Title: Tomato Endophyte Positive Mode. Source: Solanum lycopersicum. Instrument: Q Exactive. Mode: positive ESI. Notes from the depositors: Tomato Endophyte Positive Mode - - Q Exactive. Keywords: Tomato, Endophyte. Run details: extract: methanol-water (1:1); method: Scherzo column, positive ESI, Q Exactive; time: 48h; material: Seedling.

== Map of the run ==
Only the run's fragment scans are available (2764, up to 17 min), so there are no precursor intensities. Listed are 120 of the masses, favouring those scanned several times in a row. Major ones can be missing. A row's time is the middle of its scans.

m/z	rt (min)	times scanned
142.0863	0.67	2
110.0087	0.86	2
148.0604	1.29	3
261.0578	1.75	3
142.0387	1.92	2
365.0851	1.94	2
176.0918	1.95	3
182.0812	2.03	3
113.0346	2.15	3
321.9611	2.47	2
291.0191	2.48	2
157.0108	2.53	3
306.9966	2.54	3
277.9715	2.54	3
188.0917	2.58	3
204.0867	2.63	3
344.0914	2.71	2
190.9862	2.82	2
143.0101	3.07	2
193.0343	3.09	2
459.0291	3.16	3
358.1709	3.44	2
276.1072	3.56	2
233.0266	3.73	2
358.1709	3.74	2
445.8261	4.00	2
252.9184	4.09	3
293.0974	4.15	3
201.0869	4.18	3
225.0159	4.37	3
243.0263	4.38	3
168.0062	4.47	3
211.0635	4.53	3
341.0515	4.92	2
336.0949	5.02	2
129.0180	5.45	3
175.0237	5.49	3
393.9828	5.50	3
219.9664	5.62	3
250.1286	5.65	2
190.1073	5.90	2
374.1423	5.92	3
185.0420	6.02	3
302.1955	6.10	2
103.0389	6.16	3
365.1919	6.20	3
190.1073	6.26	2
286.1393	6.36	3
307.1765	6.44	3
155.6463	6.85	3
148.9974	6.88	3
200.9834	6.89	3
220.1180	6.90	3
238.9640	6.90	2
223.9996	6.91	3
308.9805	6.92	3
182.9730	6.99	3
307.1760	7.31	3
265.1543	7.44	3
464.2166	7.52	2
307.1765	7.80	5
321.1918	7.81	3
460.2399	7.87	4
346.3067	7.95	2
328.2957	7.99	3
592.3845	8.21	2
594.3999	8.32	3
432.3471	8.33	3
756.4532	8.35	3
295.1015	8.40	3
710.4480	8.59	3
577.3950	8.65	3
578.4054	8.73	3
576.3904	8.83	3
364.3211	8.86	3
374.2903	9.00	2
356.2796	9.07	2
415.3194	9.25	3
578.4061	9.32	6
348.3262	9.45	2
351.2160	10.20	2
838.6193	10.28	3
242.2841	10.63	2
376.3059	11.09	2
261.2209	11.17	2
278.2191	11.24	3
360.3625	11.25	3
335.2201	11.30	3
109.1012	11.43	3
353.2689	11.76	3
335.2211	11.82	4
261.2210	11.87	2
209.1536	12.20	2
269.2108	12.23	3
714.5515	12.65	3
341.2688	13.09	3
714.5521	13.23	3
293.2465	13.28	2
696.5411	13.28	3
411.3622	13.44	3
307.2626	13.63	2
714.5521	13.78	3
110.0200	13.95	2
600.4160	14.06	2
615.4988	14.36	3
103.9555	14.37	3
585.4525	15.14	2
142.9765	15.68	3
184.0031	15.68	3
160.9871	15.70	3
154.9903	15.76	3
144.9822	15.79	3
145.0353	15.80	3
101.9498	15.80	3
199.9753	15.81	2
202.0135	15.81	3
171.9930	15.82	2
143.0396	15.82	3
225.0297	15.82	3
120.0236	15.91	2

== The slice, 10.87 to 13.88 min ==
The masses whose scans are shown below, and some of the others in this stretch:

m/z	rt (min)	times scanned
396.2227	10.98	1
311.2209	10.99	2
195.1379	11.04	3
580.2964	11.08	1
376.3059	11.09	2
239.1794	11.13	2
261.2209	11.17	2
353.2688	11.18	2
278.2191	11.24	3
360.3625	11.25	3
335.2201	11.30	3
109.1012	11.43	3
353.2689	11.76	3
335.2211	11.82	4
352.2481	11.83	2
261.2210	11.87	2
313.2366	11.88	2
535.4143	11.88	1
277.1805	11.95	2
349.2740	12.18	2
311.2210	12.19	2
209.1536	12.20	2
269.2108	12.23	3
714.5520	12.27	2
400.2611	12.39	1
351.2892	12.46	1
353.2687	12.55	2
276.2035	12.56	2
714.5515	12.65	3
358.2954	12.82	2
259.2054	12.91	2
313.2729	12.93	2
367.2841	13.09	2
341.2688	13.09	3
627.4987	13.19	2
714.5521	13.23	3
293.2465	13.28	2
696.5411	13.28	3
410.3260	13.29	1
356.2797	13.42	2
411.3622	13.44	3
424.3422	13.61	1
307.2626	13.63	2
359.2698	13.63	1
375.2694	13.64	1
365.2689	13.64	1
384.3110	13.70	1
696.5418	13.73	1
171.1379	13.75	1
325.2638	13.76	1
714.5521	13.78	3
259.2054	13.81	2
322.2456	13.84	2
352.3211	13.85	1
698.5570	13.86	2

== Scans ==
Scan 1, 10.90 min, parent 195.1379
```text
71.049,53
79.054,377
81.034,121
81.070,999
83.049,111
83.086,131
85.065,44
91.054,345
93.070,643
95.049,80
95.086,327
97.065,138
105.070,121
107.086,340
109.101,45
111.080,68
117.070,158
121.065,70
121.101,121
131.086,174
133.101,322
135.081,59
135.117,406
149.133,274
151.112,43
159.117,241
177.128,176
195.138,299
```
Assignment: The ion is C12H19O2+. Possibly formed in the source.
Assigned peaks:
71.049 = C4H7O+
79.054 = C6H7+
81.034 = C5H5O+
81.070 = C6H9+
83.049 = C5H7O+
83.086 = C6H11+
85.065 = C5H9O+
91.054 = C7H7+
93.070 = C7H9+
95.049 = C6H7O+
95.086 = C7H11+
97.065 = C6H9O+
105.070 = C8H9+
107.086 = C8H11+
109.101 = C8H13+
111.080 = C7H11O+
117.070 = C9H9+
121.065 = C8H9O+
121.101 = C9H13+
131.086 = C10H11+
133.101 = C10H13+
135.081 = C9H11O+
135.117 = C10H15+
149.133 = C11H17+
151.112 = C10H15O+
159.117 = C12H15+
177.128 = C12H17O+
195.138 = precursor

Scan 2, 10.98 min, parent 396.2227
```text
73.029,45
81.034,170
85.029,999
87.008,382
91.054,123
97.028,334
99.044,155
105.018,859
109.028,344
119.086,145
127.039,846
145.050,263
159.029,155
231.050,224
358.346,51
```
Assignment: Ion C17H34NO9+, likely [M+NH4]+ of C17H30O9; structure open.
Ranked candidates for C17H30O9 [M+NH4]+:
CCCCCCCCOC1OC(COC(=O)CC(=O)O)C(O)C(O)C1O (in silico) 0.17
something else 0.83
Assigned peaks:
73.029 = C3H5O2+
81.034 = C5H5O+
85.029 = C4H5O2+
87.008 = C3H3O3+
91.054 = C7H7+
97.028 = C5H5O2+
99.044 = C5H7O2+
105.018 = C3H5O4+
109.028 = C6H5O2+
119.086 = C9H11+
127.039 = C6H7O3+
145.050 = C6H9O4+
159.029 = C6H7O5+

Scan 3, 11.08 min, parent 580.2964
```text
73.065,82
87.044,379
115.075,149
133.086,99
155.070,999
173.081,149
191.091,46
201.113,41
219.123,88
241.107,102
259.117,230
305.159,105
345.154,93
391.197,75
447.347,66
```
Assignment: Ion C26H46NO13+, likely [M+NH4]+ of C26H42O13; structure open.
Ranked candidates for C26H42O13 [M+NH4]+:
CCOC(=O)CC(C)OC(=O)CC(C)OC(=O)CC(C)OC(=O)CC(C)OC(=O)CC(C)OC(=O)CC(C)O (in silico) 0.20
something else 0.80
Assigned peaks:
73.065 = C4H9O+
87.044 = C4H7O2+
115.075 = C6H11O2+
133.086 = C6H13O3+
155.070 = C8H11O3+
173.081 = C8H13O4+
191.091 = C8H15O5+
201.113 = C10H17O4+
219.123 = C10H19O5+
241.107 = C12H17O5+
259.117 = C12H19O6+
305.159 = C14H25O7+
345.154 = C16H25O8+
391.197 = C18H31O9+

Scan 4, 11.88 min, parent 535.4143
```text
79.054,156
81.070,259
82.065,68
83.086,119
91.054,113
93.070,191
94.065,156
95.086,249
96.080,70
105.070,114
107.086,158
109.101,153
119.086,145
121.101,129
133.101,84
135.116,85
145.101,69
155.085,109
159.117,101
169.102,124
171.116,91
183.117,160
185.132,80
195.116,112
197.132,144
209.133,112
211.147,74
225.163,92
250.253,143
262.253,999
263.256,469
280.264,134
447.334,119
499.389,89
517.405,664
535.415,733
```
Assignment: The ion is C36H55O3+. A better scan would help confirm this.
Assigned peaks:
79.054 = C6H7+
81.070 = C6H9+
83.086 = C6H11+
91.054 = C7H7+
93.070 = C7H9+
95.086 = C7H11+
105.070 = C8H9+
107.086 = C8H11+
109.101 = C8H13+
119.086 = C9H11+
121.101 = C9H13+
133.101 = C10H13+
135.116 = C10H15+
145.101 = C11H13+
155.085 = C12H11+
159.117 = C12H15+
169.102 = C13H13+
171.116 = C13H15+
183.117 = C14H15+
185.132 = C14H17+
195.116 = C15H15+
197.132 = C15H17+
209.133 = C16H17+
211.147 = C16H19+
225.163 = C17H21+
517.405 = C36H53O2+
535.415 = precursor

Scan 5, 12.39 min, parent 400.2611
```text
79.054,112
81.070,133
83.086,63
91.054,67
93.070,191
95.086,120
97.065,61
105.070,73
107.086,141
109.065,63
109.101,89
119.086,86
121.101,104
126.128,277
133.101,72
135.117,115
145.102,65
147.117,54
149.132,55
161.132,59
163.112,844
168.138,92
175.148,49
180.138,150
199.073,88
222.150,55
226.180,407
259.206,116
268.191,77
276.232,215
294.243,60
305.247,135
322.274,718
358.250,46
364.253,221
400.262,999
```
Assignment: Candidate ion formulas, none certain: C21H39NO4P+, score 0.72. If C21H39NO4P+: assigned product ions: 358.250 C19H37NO3P+, 276.232 C18H30NO+, 259.206 C18H27O+, 180.138 C11H18NO+, 175.148 C13H19+, 168.138 C10H18NO+, 163.112 C11H15O+, 161.132 C12H17+, 149.132 C11H17+, 147.117 C11H15+, 145.102 C11H13+, 135.117 C10H15+, 133.101 C10H13+, 126.128 C8H16N+, 121.101 C9H13+, 119.086 C9H11+, 109.101 C8H13+, 109.065 C7H9O+, 107.086 C8H11+, 105.070 C8H9+, 97.065 C6H9O+, 95.086 C7H11+, 93.070 C7H9+, 91.054 C7H7+, 83.086 C6H11+, 81.070 C6H9+, 79.054 C6H7+. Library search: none.

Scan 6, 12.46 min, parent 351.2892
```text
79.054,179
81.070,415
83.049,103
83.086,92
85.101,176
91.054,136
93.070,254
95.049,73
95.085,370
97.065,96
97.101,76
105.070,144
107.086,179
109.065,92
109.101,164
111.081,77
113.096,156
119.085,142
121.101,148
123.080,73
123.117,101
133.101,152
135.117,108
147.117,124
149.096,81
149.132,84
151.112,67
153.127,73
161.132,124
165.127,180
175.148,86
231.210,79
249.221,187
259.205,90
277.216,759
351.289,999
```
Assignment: Formula only (level 4): C22H38O3, [M+H]+.
Assigned peaks:
79.054 = C6H7+
81.070 = C6H9+
83.049 = C5H7O+
83.086 = C6H11+
85.101 = C6H13+
91.054 = C7H7+
93.070 = C7H9+
95.049 = C6H7O+
95.085 = C7H11+
97.065 = C6H9O+
97.101 = C7H13+
105.070 = C8H9+
107.086 = C8H11+
109.065 = C7H9O+
109.101 = C8H13+
111.081 = C7H11O+
113.096 = C7H13O+
119.085 = C9H11+
121.101 = C9H13+
123.080 = C8H11O+
123.117 = C9H15+
133.101 = C10H13+
135.117 = C10H15+
147.117 = C11H15+
149.096 = C10H13O+
149.132 = C11H17+
151.112 = C10H15O+
153.127 = C10H17O+
161.132 = C12H17+
165.127 = C11H17O+
175.148 = C13H19+
231.210 = C17H27+
249.221 = C17H29O+
277.216 = C18H29O2+
351.289 = precursor

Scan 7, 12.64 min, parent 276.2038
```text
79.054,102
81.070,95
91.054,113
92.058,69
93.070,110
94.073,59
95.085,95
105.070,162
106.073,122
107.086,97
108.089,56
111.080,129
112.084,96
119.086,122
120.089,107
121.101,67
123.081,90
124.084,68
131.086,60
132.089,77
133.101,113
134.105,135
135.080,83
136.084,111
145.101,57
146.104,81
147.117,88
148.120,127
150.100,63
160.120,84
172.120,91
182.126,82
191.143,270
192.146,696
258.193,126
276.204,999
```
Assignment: The ion is C18H27O2+. The selected precursor is its M+1 isotope peak.

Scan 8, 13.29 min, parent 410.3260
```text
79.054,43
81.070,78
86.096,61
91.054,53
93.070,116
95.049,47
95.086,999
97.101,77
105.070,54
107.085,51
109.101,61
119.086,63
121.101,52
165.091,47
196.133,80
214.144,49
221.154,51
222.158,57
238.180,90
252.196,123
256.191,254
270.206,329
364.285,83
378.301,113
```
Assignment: The ion is C24H44NO4+.
Assigned peaks:
79.054 = C6H7+
81.070 = C6H9+
86.096 = C5H12N+
91.054 = C7H7+
93.070 = C7H9+
95.049 = C6H7O+
95.086 = C7H11+
97.101 = C7H13+
105.070 = C8H9+
107.085 = C8H11+
109.101 = C8H13+
119.086 = C9H11+
121.101 = C9H13+
165.091 = C10H13O2+
196.133 = C11H18NO2+
214.144 = C11H20NO3+
221.154 = C14H21O2+
238.180 = C14H24NO2+
252.196 = C15H26NO2+
256.191 = C14H26NO3+
270.206 = C15H28NO3+
364.285 = C22H38NO3+
378.301 = C23H40NO3+

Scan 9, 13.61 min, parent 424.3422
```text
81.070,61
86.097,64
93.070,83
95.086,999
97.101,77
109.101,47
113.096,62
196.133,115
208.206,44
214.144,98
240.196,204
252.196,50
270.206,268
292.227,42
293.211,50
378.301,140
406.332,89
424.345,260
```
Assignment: The ion is C25H46NO4+.
Assigned peaks:
81.070 = C6H9+
86.097 = C5H12N+
93.070 = C7H9+
95.086 = C7H11+
97.101 = C7H13+
109.101 = C8H13+
113.096 = C7H13O+
196.133 = C11H18NO2+
208.206 = C14H26N+
214.144 = C11H20NO3+
240.196 = C14H26NO2+
252.196 = C15H26NO2+
270.206 = C15H28NO3+
292.227 = C18H30NO2+
293.211 = C18H29O3+
378.301 = C23H40NO3+
406.332 = C25H44NO3+
424.345 = precursor

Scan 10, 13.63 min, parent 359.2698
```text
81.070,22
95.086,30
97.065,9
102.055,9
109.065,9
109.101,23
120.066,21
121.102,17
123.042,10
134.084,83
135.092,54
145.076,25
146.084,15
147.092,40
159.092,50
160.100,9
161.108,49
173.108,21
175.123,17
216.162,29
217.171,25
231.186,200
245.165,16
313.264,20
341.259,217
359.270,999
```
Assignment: Ion C22H35N2O2+; neutral C22H34N2O2, RDBE 7; structure open.
Assigned peaks:
81.070 = C6H9+
95.086 = C7H11+
97.065 = C6H9O+
102.055 = C4H8NO2+
109.065 = C7H9O+
109.101 = C8H13+
121.102 = C9H13+
134.084 = C8H10N2+•
135.092 = C8H11N2+
145.076 = C9H9N2+
147.092 = C9H11N2+
159.092 = C10H11N2+
161.108 = C10H13N2+
173.108 = C11H13N2+
175.123 = C11H15N2+
216.162 = C14H20N2+•
217.171 = C14H21N2+
231.186 = C15H23N2+
245.165 = C15H21N2O+
313.264 = C21H33N2+
341.259 = C22H33N2O+
359.270 = precursor

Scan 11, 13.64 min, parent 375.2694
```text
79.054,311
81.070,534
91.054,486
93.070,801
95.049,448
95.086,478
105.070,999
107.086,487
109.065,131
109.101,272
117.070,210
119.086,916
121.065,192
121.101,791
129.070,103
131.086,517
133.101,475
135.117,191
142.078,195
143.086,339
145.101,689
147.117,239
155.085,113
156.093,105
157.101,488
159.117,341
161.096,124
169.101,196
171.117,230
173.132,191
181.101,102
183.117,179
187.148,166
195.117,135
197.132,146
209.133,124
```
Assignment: Best ion formula, uncertain: C27H35O+.
Ranked candidates:
3-hydroxy-10'-apo-alpha-carotenal, CC(C=CC=O)=CC=CC=C(C)C=CC=C(C)C=CC1C(C)=CC(O)CC1(C)C as [M+H-H2O]+ 0.13
CC(C=CC=O)=CC=CC=C(C)C=CC=C(C)C=CC1C(C)=CC=CC1(C)C as [M+H]+ (in silico) 0.09
something else 0.78
Assigned peaks:
79.054 = C6H7+
81.070 = C6H9+
91.054 = C7H7+
93.070 = C7H9+
95.049 = C6H7O+
95.086 = C7H11+
105.070 = C8H9+
107.086 = C8H11+
109.065 = C7H9O+
109.101 = C8H13+
117.070 = C9H9+
119.086 = C9H11+
121.065 = C8H9O+
121.101 = C9H13+
129.070 = C10H9+
131.086 = C10H11+
133.101 = C10H13+
135.117 = C10H15+
142.078 = C11H10+•
143.086 = C11H11+
145.101 = C11H13+
147.117 = C11H15+
155.085 = C12H11+
156.093 = C12H12+•
157.101 = C12H13+
159.117 = C12H15+
161.096 = C11H13O+
169.101 = C13H13+
171.117 = C13H15+
173.132 = C13H17+
181.101 = C14H13+
183.117 = C14H15+
187.148 = C14H19+
195.117 = C15H15+
197.132 = C15H17+
209.133 = C16H17+

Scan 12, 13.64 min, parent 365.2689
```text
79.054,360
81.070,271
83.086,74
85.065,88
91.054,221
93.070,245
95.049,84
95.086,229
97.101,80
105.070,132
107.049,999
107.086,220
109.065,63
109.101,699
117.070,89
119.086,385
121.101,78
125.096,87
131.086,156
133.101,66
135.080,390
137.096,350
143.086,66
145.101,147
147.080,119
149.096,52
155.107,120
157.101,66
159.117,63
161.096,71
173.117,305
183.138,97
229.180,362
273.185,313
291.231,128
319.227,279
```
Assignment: Ion C22H37O4+, likely [M+H]+ of C22H36O4; structure open.
Assigned peaks:
79.054 = C6H7+
81.070 = C6H9+
83.086 = C6H11+
85.065 = C5H9O+
91.054 = C7H7+
93.070 = C7H9+
95.049 = C6H7O+
95.086 = C7H11+
97.101 = C7H13+
105.070 = C8H9+
107.049 = C7H7O+
107.086 = C8H11+
109.065 = C7H9O+
109.101 = C8H13+
117.070 = C9H9+
119.086 = C9H11+
121.101 = C9H13+
125.096 = C8H13O+
131.086 = C10H11+
133.101 = C10H13+
135.080 = C9H11O+
137.096 = C9H13O+
143.086 = C11H11+
145.101 = C11H13+
147.080 = C10H11O+
149.096 = C10H13O+
155.107 = C9H15O2+
157.101 = C12H13+
159.117 = C12H15+
161.096 = C11H13O+
173.117 = C9H17O3+
183.138 = C11H19O2+
229.180 = C13H25O3+
291.231 = C19H31O2+
319.227 = C20H31O3+

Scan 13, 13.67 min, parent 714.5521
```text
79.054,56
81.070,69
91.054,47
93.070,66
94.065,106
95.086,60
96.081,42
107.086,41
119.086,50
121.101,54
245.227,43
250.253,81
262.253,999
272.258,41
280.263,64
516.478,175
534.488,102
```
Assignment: Tentatively the lipid HexCer 34:2;O3 (C40H75NO9, [M+H]+).
Assigned peaks:
79.054 = C6H7+
81.070 = C6H9+
91.054 = C7H7+
93.070 = C7H9+
94.065 = C6H8N+
95.086 = C7H11+
96.081 = C6H10N+
107.086 = C8H11+
119.086 = C9H11+
121.101 = C9H13+
245.227 = C18H29+
250.253 = C17H32N+
262.253 = C18H32N+
272.258 = C16H34NO2+
280.263 = C18H34NO+
516.478 = C34H62NO2+
534.488 = C34H64NO3+

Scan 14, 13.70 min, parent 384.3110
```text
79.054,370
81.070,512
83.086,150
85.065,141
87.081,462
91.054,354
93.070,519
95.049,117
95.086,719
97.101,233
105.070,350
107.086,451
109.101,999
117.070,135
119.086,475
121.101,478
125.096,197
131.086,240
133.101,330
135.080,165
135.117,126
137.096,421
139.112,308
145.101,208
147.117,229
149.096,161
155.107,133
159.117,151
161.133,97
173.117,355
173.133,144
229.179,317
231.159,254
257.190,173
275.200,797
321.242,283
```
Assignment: Best ion formula, uncertain: C22H42NO4+. This ion alone may not settle the call.
Assigned peaks:
79.054 = C6H7+
81.070 = C6H9+
83.086 = C6H11+
85.065 = C5H9O+
87.081 = C5H11O+
91.054 = C7H7+
93.070 = C7H9+
95.049 = C6H7O+
95.086 = C7H11+
97.101 = C7H13+
105.070 = C8H9+
107.086 = C8H11+
109.101 = C8H13+
117.070 = C9H9+
119.086 = C9H11+
121.101 = C9H13+
125.096 = C8H13O+
131.086 = C10H11+
133.101 = C10H13+
135.080 = C9H11O+
135.117 = C10H15+
137.096 = C9H13O+
139.112 = C9H15O+
145.101 = C11H13+
147.117 = C11H15+
149.096 = C10H13O+
155.107 = C9H15O2+
159.117 = C12H15+
161.133 = C12H17+
173.117 = C9H17O3+
173.133 = C13H17+
229.179 = C13H25O3+
231.159 = C12H23O4+
321.242 = C20H33O3+

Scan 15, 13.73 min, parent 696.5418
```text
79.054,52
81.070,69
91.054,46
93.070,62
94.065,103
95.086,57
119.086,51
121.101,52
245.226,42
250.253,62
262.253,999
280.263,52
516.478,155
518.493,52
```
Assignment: Comes out with scan 13, and together they fit one molecule, C40H75NO9, as [M+H]+ there and [M+H-H2O]+ here. Without that clue: Tentatively the lipid HexCer 34:3;O2 (C40H73NO8, [M+H]+).
Assigned peaks:
79.054 = C6H7+
81.070 = C6H9+
91.054 = C7H7+
93.070 = C7H9+
94.065 = C6H8N+
95.086 = C7H11+
119.086 = C9H11+
121.101 = C9H13+
245.226 = C18H29+
250.253 = C17H32N+
262.253 = C18H32N+
280.263 = C18H34NO+
516.478 = C34H62NO2+
518.493 = C34H64NO2+

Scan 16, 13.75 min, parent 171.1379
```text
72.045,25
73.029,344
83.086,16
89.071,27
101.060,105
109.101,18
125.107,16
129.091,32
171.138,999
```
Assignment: Tentatively the lipid FA 10:1 (C10H18O2, [M+H]+).
Assigned peaks:
73.029 = C3H5O2+
83.086 = C6H11+
101.060 = C5H9O2+
109.101 = C8H13+
129.091 = C7H13O2+
171.138 = precursor

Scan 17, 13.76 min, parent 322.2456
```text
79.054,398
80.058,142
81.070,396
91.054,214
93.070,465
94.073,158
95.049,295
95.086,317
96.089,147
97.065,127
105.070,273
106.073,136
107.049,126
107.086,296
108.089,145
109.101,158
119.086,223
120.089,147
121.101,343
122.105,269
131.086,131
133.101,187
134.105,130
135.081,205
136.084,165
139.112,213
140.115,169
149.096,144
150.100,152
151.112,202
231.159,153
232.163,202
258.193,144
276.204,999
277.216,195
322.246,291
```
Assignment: The ion is C20H33O3+. The selected precursor is its M+1 isotope peak.

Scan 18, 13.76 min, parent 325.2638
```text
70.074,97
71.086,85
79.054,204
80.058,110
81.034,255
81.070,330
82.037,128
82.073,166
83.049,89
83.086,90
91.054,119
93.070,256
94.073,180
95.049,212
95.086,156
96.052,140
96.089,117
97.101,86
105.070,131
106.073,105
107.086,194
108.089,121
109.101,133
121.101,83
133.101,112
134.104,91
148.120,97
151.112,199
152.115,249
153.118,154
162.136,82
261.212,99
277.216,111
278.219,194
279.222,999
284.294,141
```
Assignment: Losses from the precursor: C2H6O to 279.222. Fragments with one fitting formula: 133.101 C10H13+, 121.101 C9H13+, 109.101 C8H13+, 107.086 C8H11+, 105.070 C8H9+, 97.101 C7H13+, 95.086 C7H11+, 95.049 C6H7O+, 93.070 C7H9+, 91.054 C7H7+, 83.086 C6H11+, 83.049 C5H7O+, 81.070 C6H9+, 81.034 C5H5O+, 79.054 C6H7+, 71.086 C5H11+. No confident formula. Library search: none.

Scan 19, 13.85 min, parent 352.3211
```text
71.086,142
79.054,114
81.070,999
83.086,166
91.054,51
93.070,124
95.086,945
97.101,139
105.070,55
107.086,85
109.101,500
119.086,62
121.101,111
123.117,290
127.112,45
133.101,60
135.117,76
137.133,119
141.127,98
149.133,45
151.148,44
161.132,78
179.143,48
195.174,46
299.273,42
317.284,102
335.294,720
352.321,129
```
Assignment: Tentatively the lipid FA 22:3 (C22H38O2, [M+NH4]+).
Assigned peaks:
71.086 = C5H11+
79.054 = C6H7+
81.070 = C6H9+
83.086 = C6H11+
91.054 = C7H7+
93.070 = C7H9+
95.086 = C7H11+
97.101 = C7H13+
105.070 = C8H9+
107.086 = C8H11+
109.101 = C8H13+
119.086 = C9H11+
121.101 = C9H13+
123.117 = C9H15+
127.112 = C8H15O+
133.101 = C10H13+
135.117 = C10H15+
137.133 = C10H17+
141.127 = C9H17O+
149.133 = C11H17+
151.148 = C11H19+
161.132 = C12H17+
179.143 = C12H19O+
195.174 = C13H23O+
299.273 = C22H35+
317.284 = C22H37O+
335.294 = C22H39O2+
352.321 = precursor

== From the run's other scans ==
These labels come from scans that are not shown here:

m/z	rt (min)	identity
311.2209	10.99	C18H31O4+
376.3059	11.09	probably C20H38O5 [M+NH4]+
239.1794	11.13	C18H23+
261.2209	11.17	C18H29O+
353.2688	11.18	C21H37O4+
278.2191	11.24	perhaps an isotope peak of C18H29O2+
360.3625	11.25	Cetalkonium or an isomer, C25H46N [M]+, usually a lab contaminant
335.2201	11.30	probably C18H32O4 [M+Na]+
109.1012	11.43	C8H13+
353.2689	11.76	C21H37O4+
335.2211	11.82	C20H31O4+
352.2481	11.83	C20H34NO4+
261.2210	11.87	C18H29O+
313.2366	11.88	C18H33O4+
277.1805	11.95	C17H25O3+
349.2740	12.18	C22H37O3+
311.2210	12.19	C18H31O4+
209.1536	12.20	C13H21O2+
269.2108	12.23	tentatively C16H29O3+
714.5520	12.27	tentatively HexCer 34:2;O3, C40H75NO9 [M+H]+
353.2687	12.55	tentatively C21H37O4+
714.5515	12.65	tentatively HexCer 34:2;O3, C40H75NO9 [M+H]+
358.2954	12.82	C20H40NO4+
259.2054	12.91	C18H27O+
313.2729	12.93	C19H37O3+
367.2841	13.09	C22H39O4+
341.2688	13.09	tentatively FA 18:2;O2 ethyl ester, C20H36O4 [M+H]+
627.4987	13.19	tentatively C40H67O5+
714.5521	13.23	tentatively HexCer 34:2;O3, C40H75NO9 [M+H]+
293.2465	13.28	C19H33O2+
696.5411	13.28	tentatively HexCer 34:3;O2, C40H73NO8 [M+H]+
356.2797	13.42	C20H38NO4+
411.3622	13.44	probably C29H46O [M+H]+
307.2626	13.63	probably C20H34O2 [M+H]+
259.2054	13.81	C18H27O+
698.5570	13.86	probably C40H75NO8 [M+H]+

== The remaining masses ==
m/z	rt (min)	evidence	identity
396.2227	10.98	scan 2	probably C17H30O9 [M+NH4]+
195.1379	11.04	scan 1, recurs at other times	C12H19O2+ (perhaps background, or a peak's tail)
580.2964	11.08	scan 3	probably C26H42O13 [M+NH4]+
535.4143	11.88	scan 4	probably C36H55O3+
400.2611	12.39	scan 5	unknown
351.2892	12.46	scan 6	probably C22H38O3 [M+H]+
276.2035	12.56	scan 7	perhaps an isotope peak of C18H27O2+
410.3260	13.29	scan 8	C24H44NO4+
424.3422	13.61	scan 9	C25H46NO4+
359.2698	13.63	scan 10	C22H35N2O2+
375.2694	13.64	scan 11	tentatively C27H35O+
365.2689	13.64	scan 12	probably C22H36O4 [M+H]+
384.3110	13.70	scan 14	tentatively C22H42NO4+
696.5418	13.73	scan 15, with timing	tentatively HexCer 34:3;O2, C40H73NO8 [M+H]+, though it may just be [M+H-H2O]+ of the molecule that gives 714.5521 (tentatively HexCer 34:2;O3)
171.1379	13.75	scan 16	tentatively FA 10:1, C10H18O2 [M+H]+
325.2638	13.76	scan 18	unknown
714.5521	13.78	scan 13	tentatively HexCer 34:2;O3, C40H75NO9 [M+H]+
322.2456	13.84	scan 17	perhaps an isotope peak of C20H33O3+
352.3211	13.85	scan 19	tentatively FA 22:3, C22H38O2 [M+NH4]+